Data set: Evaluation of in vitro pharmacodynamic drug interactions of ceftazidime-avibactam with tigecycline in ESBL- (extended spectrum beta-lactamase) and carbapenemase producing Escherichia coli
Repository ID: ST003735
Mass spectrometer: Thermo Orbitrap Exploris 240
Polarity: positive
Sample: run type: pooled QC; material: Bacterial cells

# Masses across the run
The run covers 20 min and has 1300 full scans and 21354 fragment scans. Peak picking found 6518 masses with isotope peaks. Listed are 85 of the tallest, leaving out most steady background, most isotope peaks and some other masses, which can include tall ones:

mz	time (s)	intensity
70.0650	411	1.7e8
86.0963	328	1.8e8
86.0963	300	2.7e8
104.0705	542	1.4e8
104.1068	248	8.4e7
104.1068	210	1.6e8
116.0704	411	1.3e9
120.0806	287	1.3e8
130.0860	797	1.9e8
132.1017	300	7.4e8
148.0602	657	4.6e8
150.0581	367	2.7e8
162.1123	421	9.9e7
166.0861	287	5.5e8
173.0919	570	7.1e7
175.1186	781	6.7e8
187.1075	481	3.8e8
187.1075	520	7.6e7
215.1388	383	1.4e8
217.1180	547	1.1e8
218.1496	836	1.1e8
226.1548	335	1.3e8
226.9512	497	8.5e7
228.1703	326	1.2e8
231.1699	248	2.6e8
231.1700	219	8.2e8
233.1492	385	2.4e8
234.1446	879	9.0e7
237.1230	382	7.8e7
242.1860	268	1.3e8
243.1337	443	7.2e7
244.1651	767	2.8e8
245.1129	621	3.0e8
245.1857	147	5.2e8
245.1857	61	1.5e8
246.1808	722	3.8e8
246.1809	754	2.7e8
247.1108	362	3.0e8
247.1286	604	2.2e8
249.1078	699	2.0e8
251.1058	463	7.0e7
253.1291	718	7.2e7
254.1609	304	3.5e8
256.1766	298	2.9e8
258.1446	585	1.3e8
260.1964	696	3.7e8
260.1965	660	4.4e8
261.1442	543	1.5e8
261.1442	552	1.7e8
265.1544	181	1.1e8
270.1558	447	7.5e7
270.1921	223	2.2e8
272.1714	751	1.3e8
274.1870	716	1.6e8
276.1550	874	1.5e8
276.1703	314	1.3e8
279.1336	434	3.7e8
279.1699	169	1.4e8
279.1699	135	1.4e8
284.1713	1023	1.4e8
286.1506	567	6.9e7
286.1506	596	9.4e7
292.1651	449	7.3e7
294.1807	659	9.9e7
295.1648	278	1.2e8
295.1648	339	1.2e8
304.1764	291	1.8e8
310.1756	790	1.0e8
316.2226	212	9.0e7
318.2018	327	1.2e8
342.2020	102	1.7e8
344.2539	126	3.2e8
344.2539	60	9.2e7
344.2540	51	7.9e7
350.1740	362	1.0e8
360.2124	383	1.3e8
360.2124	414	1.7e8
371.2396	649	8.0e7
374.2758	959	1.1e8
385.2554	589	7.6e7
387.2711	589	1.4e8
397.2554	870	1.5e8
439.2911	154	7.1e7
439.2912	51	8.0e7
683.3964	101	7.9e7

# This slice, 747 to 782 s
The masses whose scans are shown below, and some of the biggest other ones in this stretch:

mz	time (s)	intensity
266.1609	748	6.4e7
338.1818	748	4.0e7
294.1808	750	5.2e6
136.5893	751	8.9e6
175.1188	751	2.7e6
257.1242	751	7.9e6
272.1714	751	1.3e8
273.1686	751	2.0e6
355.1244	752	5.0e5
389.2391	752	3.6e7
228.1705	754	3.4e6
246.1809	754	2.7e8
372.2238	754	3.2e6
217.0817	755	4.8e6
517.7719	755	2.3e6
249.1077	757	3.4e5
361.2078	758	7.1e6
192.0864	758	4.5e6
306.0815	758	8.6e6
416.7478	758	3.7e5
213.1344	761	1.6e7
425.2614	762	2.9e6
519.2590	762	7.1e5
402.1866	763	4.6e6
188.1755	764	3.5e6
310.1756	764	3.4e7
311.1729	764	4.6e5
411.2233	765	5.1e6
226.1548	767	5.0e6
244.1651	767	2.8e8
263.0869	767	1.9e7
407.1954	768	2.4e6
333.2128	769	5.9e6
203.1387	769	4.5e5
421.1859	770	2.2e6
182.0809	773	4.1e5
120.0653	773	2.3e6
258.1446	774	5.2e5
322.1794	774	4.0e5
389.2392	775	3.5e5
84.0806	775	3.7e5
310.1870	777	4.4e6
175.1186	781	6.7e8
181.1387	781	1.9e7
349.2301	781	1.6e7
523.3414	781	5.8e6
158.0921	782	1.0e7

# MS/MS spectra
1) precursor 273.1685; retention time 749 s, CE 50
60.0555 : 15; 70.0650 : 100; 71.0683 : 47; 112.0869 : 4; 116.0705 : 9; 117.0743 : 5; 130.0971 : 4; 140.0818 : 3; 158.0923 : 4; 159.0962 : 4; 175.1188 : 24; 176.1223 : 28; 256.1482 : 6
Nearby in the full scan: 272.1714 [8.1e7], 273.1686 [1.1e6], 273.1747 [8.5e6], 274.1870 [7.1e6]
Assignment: By mass alone: 70.0650 C4H8N+. Often a marker: 70.0650 (proline immonium); isomers are possible. The spectrum may be mixed.

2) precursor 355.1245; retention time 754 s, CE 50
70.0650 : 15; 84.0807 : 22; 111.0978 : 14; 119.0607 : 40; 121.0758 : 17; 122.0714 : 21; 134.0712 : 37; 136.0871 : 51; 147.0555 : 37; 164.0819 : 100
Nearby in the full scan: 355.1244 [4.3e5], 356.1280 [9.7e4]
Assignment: By mass alone: 136.0871 C7H10N3+, 134.0712 C7H8N3+, 122.0714 C6H8N3+, 121.0758 C7H9N2+, 119.0607 C7H7N2+, 84.0807 C5H10N+, 70.0650 C4H8N+. Often a marker: 84.0807 (lysine or pipecolate immonium), 70.0650 (proline immonium); isomers are possible.

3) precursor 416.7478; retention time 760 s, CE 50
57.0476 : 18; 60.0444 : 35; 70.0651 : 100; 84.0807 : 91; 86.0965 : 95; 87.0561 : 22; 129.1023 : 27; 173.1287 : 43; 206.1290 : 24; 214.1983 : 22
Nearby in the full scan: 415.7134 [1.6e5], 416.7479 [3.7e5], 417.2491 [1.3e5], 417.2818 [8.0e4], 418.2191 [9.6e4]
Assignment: By mass alone: 173.1287 C8H17N2O2+, 129.1023 C6H13N2O+, 86.0965 C5H12N+, 84.0807 C5H10N+, 70.0651 C4H8N+, 60.0444 C2H6NO+. Often a marker: 86.0965 (leucine or isoleucine immonium), 84.0807 (lysine or pipecolate immonium), 70.0651 (proline immonium); isomers are possible.

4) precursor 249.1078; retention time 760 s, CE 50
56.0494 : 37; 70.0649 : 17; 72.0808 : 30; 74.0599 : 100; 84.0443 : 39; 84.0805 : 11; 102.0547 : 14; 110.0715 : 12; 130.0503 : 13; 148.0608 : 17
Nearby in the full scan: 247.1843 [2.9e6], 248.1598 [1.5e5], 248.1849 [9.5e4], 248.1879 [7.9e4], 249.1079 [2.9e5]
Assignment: [M+H]+ of C9H16N2O6; a weak lead is Thr-Glu, CC(O)C(N)C(=O)NC(CCC(=O)O)C(=O)O or something close to it. Likely class: Carboxylic acids and derivatives.
Assigned peaks: 56.0494 C3H6N+ loss of C6H11NO6 | 70.0649 C4H8N+ loss of C5H9NO6 | 72.0808 C4H10N+ loss of C5H7NO6 | 74.0599 C3H8NO+ loss of C6H9NO5 | 84.0443 C4H6NO+ loss of C5H11NO5 | 84.0805 C5H10N+ loss of C4H7NO6 | 102.0547 C4H8NO2+ loss of C5H9NO4 | 130.0503 C5H8NO3+ loss of C4H9NO3 | 148.0608 C5H10NO4+ loss of C4H7NO2

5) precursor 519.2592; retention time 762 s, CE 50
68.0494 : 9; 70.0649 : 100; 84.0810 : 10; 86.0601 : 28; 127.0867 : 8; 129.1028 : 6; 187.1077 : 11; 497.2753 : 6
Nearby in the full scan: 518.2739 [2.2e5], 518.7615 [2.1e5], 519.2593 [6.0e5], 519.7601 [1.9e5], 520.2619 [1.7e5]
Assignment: By mass alone: 127.0867 C6H11N2O+, 86.0601 C4H8NO+, 84.0810 C5H10N+, 70.0649 C4H8N+, 68.0494 C4H6N+. Often a marker: 70.0649 (proline immonium); isomers are possible. Candidate ion formulas, none certain: C29H35N4O5+ 0.29.

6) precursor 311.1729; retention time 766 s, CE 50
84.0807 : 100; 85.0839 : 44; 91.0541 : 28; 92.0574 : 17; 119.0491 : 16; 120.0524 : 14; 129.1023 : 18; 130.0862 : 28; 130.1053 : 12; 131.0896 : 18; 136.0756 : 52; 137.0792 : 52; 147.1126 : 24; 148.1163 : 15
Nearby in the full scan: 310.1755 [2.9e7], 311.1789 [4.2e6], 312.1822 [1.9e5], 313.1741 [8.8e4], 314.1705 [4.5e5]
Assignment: By mass alone: 147.1126 C6H15N2O2+, 136.0756 C8H10NO+, 130.0862 C6H12NO2+, 129.1023 C6H13N2O+, 91.0541 C7H7+, 84.0807 C5H10N+. Often a marker: 136.0756 (tyrosine immonium), 91.0541 (benzyl or tropylium), 84.0807 (lysine or pipecolate immonium); isomers are possible. The spectrum may be mixed.

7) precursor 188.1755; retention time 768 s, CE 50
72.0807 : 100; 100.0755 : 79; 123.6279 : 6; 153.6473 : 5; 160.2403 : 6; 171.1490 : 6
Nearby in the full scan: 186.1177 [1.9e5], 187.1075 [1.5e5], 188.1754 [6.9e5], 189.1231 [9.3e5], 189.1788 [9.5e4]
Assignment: [M+H]+ of C9H21N3O, probably N1-Acetylspermidine, CC(=O)NCCCNCCCCN. Likely class: Carboximidic acids and derivatives.
Assigned peaks: 72.0807 C4H10N+ loss of C5H12N2O | 100.0755 C5H10NO+ loss of C4H12N2 | 171.1490 C9H19N2O+ loss of NH3
Possible structures for C9H21N3O [M+H]+ (probability): N1-Acetylspermidine, CC(=O)NCCCNCCCCN 0.71 | none of these 0.29

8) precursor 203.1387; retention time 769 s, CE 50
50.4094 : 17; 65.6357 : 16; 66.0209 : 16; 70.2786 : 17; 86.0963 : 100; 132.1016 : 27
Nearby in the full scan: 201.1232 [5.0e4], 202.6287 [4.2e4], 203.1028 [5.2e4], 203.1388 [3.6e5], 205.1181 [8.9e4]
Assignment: Likely formula C9H18N2O3 ([M+H]+, ion C9H19N2O3+). Likely class: Carboxylic acids and derivatives.
Assigned peaks: 66.0209 C3H2N2+• | 86.0963 C5H12N+ loss of C4H7NO3 | 132.1016 C6H14NO2+ loss of C3H5NO
Possible structures for C9H18N2O3 [M+H]+ (probability): Ala-Leu, CC(C)CC(NC(=O)C(C)N)C(=O)O 0.37 | Ala-Ile, CCC(C)C(NC(=O)C(C)N)C(=O)O 0.05 | Leu-ala, CC(C)CC(N)C(=O)NC(C)C(=O)O 0.04 | none of these 0.54

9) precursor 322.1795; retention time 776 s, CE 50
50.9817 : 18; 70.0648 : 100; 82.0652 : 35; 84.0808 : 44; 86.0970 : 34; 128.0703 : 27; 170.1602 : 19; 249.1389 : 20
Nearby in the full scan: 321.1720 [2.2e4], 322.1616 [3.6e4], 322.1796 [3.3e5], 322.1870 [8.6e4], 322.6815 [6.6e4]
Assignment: Candidate ion formulas, none certain: C21H24NO2+ 0.66; C13H28N3O4S+ 0.18. If right, neutral C21H23NO2, [M+H]+. Assuming C21H24NO2+: peaks explained: 128.0703 C6H10NO2+, 86.0970 C5H12N+, 84.0808 C5H10N+, 82.0652 C5H8N+, 70.0648 C4H8N+.

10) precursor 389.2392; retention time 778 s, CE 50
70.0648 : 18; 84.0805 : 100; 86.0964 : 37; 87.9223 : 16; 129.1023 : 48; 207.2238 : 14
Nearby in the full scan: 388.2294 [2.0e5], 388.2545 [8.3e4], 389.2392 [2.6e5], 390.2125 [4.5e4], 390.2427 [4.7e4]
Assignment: [M+H]+ of C17H32N4O6; a weak lead is Lys-Ile-Glu, CCC(C)C(NC(=O)C(N)CCCCN)C(=O)NC(CCC(=O)O)C(=O)O or something close to it.
Assigned peaks: 70.0648 C4H8N+ | 84.0805 C5H10N+ | 86.0964 C5H12N+ | 129.1023 C6H13N2O+
Possible structures for C17H32N4O6 [M+H]+ (probability): Lys-Ile-Glu, CCC(C)C(NC(=O)C(N)CCCCN)C(=O)NC(CCC(=O)O)C(=O)O 0.30 | Lys-Leu-Glu, CC(C)CC(NC(=O)C(N)CCCCN)C(=O)NC(CCC(=O)O)C(=O)O 0.11 | none of these 0.59

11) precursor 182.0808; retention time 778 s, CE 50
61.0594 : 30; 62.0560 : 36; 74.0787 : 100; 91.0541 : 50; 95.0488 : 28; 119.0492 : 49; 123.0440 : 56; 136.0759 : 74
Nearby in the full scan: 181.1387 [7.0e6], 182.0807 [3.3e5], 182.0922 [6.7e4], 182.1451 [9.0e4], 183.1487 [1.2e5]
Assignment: [M+H]+ of C9H11NO3, probably Tyrosine, NC(Cc1ccc(O)cc1)C(=O)O.
Assigned peaks: 91.0541 C7H7+ benzyl/tropylium | 95.0488 C6H7O+ loss of C3H5NO2 | 119.0492 C8H7O+ loss of CH5NO2 | 123.0440 C7H7O2+ loss of C2H5NO | 136.0759 C8H10NO+ tyrosine immonium
Possible structures for C9H11NO3 [M+H]+ (probability): Tyrosine, NC(Cc1ccc(O)cc1)C(=O)O 0.79 | none of these 0.21

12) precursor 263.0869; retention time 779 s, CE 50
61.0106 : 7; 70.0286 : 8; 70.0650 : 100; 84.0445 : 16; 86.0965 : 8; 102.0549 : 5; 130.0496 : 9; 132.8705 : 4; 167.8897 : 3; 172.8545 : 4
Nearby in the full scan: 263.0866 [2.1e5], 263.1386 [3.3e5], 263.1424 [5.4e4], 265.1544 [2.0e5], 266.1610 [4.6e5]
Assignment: Likely formula C9H14N2O7 ([M+H]+, ion C9H15N2O7+). The spectrum may be mixed.
Assigned peaks: 70.0286 C3H4NO+ loss of C6H11NO6 | 70.0650 C4H8N+ loss of C5H7NO7 | 84.0445 C4H6NO+ loss of C5H9NO6 | 86.0965 C5H12N+ loss of C4H3NO7 | 102.0549 C4H8NO2+ loss of C5H7NO5 | 130.0496 C5H8NO3+ loss of C4H7NO4
Possible structures for C9H14N2O7 [M+H]+ (probability): Glutamylaspartate, NC(CCC(=O)NC(CC(=O)O)C(=O)O)C(=O)O 0.06 | beta-Asp-Glu, NC(CC(=O)NC(CCC(=O)O)C(=O)O)C(=O)O 0.04 | Asp-Glu, NC(CC(=O)O)C(=O)NC(CCC(=O)O)C(=O)O 0.04 | none of these 0.86

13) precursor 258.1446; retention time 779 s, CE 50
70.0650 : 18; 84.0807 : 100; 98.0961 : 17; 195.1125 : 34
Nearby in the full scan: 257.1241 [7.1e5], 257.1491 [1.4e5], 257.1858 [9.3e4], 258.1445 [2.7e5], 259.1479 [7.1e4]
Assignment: Best ion formula, uncertain: C11H20N3O4+. Likely class: Carboxylic acids and derivatives.
Assigned peaks: 70.0650 C4H8N+ loss of C7H12N2O4 | 84.0807 C5H10N+ loss of C6H10N2O4 | 98.0961 C6H12N+ loss of C5H8N2O4 | 195.1125 C10H15N2O2+ loss of CH5NO2

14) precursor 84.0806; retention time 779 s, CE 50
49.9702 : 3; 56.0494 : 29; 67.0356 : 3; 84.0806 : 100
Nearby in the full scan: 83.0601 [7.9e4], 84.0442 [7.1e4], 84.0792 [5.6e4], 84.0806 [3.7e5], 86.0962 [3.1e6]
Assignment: Likely formula C5H9N ([M+H]+, ion C5H10N+).
Assigned peaks: 56.0494 C3H6N+ loss of C2H4 | 84.0806 C5H10N+ precursor

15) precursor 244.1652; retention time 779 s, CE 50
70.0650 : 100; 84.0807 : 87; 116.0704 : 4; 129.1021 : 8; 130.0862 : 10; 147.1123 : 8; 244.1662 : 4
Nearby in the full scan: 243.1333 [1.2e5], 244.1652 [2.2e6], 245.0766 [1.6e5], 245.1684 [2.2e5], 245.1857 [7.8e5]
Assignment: [M+H]+ of C11H21N3O3; a weak lead is Lysylproline, NCCCCC(N)C(=O)N1CCCC1C(=O)O or something close to it. Likely class: Carboxylic acids and derivatives.
Assigned peaks: 70.0650 C4H8N+ loss of C7H14N2O3 | 84.0807 C5H10N+ loss of C6H12N2O3 | 129.1021 C6H13N2O+ loss of C5H9NO2 | 130.0862 C6H12NO2+ loss of C5H10N2O | 147.1123 C6H15N2O2+ loss of C5H7NO | 244.1662 C11H22N3O3+ precursor
Possible structures for C11H21N3O3 [M+H]+ (probability): Lysylproline, NCCCCC(N)C(=O)N1CCCC1C(=O)O 0.17 | prolyllysine, NCCCCC(NC(=O)C1CCCN1)C(=O)O 0.14 | none of these 0.69

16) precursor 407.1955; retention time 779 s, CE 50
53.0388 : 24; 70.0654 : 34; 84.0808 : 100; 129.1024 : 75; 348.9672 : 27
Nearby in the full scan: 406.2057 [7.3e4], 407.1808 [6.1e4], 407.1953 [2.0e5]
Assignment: [M+H]+ of C16H30N4O6S; a weak lead is Lys-Glu-Met, CSCCC(NC(=O)C(CCC(=O)O)NC(=O)C(N)CCCCN)C(=O)O or something close to it. This scan alone may not settle the call.
Assigned peaks: 53.0388 C4H5+ | 70.0654 C4H8N+ | 84.0808 C5H10N+ | 129.1024 C6H13N2O+

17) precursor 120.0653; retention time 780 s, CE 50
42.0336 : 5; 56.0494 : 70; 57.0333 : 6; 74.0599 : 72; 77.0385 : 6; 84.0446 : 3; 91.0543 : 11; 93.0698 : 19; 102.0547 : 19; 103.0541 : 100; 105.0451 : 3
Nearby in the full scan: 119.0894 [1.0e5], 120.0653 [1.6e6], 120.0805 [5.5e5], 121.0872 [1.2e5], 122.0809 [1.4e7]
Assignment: The ion is C4H10NO3+. Likely class: Carboxylic acids and derivatives.
Assigned peaks: 42.0336 C2H4N+ loss of C2H6O3 | 56.0494 C3H6N+ loss of CH2O2 + H2O | 57.0333 C3H5O+ loss of CH5NO2 | 74.0599 C3H8NO+ loss of CH2O2 | 102.0547 C4H8NO2+ loss of H2O

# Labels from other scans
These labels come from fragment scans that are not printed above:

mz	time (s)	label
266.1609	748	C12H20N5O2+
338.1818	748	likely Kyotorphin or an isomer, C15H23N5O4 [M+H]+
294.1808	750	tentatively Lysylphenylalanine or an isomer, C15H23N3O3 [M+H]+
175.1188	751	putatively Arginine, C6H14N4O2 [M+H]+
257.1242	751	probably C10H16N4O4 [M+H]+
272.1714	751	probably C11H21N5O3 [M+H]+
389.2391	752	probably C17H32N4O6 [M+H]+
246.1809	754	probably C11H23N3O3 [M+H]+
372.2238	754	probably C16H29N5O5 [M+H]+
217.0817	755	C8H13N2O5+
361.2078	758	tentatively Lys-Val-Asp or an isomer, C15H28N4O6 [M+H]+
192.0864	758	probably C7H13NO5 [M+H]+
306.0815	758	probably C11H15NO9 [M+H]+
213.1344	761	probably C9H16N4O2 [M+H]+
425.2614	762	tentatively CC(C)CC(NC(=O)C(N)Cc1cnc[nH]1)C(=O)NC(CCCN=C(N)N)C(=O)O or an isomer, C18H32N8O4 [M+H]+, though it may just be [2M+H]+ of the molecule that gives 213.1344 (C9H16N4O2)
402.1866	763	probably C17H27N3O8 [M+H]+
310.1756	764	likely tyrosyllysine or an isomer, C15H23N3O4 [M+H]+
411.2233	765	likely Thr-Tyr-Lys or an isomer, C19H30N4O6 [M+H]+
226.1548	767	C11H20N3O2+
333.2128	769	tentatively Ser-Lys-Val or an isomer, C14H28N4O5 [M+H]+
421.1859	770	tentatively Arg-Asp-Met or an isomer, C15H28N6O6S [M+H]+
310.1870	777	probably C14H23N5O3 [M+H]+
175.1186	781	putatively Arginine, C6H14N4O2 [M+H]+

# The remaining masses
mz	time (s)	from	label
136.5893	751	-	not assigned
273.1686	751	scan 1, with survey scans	probably an isotope peak of 272.1714
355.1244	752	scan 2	not assigned
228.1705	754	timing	probably [M+H-H2O]+ of the molecule that gives 246.1809 (C11H23N3O3)
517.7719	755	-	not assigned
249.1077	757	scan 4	tentatively Thr-Glu or an isomer, C9H16N2O6 [M+H]+
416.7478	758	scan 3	not assigned
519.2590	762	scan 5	not assigned
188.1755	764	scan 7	likely N1-Acetylspermidine, C9H21N3O [M+H]+
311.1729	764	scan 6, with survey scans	probably an isotope peak of 310.1756
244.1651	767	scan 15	tentatively Lysylproline or an isomer, C11H21N3O3 [M+H]+
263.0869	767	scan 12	probably C9H14N2O7 [M+H]+ (the spectrum may be mixed)
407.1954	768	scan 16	tentatively Lys-Glu-Met or an isomer, C16H30N4O6S [M+H]+
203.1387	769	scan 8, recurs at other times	probably C9H18N2O3 [M+H]+ (perhaps background, or a peak's tail)
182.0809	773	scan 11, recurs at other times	likely Tyrosine, C9H11NO3 [M+H]+ (perhaps background, or a peak's tail)
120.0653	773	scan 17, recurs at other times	C4H10NO3+ (perhaps background, or a peak's tail)
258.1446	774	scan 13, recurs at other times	tentatively C11H20N3O4+ (perhaps background, or a peak's tail)
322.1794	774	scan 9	not assigned
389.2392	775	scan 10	tentatively Lys-Ile-Glu or an isomer, C17H32N4O6 [M+H]+
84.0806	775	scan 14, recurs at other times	probably C5H9N [M+H]+ (perhaps background, or a peak's tail)
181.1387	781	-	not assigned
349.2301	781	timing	probably [2M+H]+ of the molecule that gives 175.1186 (putatively Arginine)
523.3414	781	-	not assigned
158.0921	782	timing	probably [M+H-NH3]+ of the molecule that gives 175.1186 (putatively Arginine)

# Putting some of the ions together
- At 754 s, 2 masses probably come from one molecule, C11H23N3O3: 246.1809 [M+H]+ and 228.1705 [M+H-H2O]+.
- At 781 s, 3 masses probably come from one molecule, putatively Arginine (C6H14N4O2): 175.1186 [M+H]+, 349.2301 [2M+H]+ and 158.0921 [M+H-NH3]+.